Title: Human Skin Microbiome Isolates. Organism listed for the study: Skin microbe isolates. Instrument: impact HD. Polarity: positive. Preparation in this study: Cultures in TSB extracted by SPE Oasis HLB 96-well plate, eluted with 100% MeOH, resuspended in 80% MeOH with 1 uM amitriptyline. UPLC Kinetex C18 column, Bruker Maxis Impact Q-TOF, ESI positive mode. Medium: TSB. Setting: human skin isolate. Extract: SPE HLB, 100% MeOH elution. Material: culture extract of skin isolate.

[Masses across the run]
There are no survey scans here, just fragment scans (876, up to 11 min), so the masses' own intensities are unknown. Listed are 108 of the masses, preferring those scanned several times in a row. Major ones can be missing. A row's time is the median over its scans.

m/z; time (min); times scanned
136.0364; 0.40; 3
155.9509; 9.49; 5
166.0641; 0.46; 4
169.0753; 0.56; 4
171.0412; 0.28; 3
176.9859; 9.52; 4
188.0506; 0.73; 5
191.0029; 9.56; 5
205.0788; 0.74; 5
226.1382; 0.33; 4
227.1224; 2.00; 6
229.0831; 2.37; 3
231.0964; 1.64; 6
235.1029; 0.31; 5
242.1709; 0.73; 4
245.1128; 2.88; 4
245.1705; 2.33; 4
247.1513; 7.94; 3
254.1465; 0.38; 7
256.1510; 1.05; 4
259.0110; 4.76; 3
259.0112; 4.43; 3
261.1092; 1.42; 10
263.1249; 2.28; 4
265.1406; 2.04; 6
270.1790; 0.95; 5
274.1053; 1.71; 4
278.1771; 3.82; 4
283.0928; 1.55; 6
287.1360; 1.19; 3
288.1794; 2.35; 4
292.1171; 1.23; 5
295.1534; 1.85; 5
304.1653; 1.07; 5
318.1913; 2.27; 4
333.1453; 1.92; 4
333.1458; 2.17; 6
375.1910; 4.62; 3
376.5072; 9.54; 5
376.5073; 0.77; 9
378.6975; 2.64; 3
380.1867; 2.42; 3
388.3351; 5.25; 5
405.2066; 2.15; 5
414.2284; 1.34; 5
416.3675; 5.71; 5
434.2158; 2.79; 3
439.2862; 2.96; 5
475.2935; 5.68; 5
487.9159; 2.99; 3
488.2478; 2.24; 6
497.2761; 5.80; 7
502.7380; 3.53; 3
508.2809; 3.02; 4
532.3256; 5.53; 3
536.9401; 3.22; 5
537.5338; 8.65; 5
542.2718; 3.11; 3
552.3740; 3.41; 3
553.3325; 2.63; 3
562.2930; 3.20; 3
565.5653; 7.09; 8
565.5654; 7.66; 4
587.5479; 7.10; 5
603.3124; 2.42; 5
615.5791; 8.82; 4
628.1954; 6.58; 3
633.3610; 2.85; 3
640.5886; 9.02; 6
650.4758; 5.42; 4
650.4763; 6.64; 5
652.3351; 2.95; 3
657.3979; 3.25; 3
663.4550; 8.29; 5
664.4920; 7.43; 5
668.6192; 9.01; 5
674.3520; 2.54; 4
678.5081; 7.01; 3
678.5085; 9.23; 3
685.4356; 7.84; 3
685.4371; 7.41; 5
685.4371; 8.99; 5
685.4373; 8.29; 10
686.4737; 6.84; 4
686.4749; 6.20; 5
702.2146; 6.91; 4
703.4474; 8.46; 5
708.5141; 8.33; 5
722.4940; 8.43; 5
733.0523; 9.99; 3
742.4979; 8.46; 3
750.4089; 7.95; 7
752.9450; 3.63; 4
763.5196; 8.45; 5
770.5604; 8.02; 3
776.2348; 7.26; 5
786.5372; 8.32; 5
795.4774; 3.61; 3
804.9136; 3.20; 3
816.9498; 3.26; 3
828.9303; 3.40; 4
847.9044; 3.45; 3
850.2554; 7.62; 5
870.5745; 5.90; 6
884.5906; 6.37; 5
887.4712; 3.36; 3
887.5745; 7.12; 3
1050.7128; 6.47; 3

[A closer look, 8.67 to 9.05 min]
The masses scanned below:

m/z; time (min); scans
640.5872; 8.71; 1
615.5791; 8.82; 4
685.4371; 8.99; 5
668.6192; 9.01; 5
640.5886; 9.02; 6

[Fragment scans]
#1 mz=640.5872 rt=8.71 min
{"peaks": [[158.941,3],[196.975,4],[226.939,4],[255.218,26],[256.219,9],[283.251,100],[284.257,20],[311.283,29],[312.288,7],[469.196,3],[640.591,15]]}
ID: Tentative composition C39H78NO5+. (p = 0.69)

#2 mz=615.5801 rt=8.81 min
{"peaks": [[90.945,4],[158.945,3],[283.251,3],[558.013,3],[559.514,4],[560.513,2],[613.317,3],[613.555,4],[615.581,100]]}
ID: Likely inorganic or metal-containing ion. (p = 0.80)

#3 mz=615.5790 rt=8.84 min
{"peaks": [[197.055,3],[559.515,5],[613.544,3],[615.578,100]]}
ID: Likely inorganic or metal-containing ion. A better scan would help confirm this. (p = 0.78)

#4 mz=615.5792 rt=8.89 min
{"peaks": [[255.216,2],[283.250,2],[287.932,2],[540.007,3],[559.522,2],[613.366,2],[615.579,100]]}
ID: Tentative composition C38H76N2NaO2+. A better scan would help confirm this.

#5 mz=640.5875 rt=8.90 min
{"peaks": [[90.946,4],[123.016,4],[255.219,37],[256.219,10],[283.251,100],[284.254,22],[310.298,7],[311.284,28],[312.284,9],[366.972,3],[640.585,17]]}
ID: Tentative composition C39H78NO5+. (p = 0.69)

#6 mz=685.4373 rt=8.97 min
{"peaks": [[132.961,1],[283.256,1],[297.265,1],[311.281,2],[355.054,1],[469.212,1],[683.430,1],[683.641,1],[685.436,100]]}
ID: Composition C42H63NaO4P+; not identified further. This ion alone may not settle the call.

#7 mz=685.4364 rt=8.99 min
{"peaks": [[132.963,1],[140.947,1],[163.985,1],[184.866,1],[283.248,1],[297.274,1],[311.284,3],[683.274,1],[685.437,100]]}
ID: Tentative composition C42H63NaO4P+. This ion alone may not settle the call.

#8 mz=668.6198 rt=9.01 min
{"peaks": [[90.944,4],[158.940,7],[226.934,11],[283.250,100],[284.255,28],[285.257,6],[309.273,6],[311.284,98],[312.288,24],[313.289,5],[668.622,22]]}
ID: Tentative composition C41H82NO5+. The call may need more than this one scan.

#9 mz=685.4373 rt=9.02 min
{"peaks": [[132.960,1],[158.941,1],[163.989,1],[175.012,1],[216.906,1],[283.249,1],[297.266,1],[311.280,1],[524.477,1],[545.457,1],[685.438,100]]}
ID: Tentative composition C42H63NaO4P+. This ion alone may not settle the call.

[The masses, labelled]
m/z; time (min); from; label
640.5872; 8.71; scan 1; tentatively C39H78NO5+
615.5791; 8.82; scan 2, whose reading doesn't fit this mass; unlabelled
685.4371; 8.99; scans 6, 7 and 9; probably C42H63NaO4P+
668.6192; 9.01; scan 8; tentatively C41H82NO5+
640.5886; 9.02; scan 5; tentatively C39H78NO5+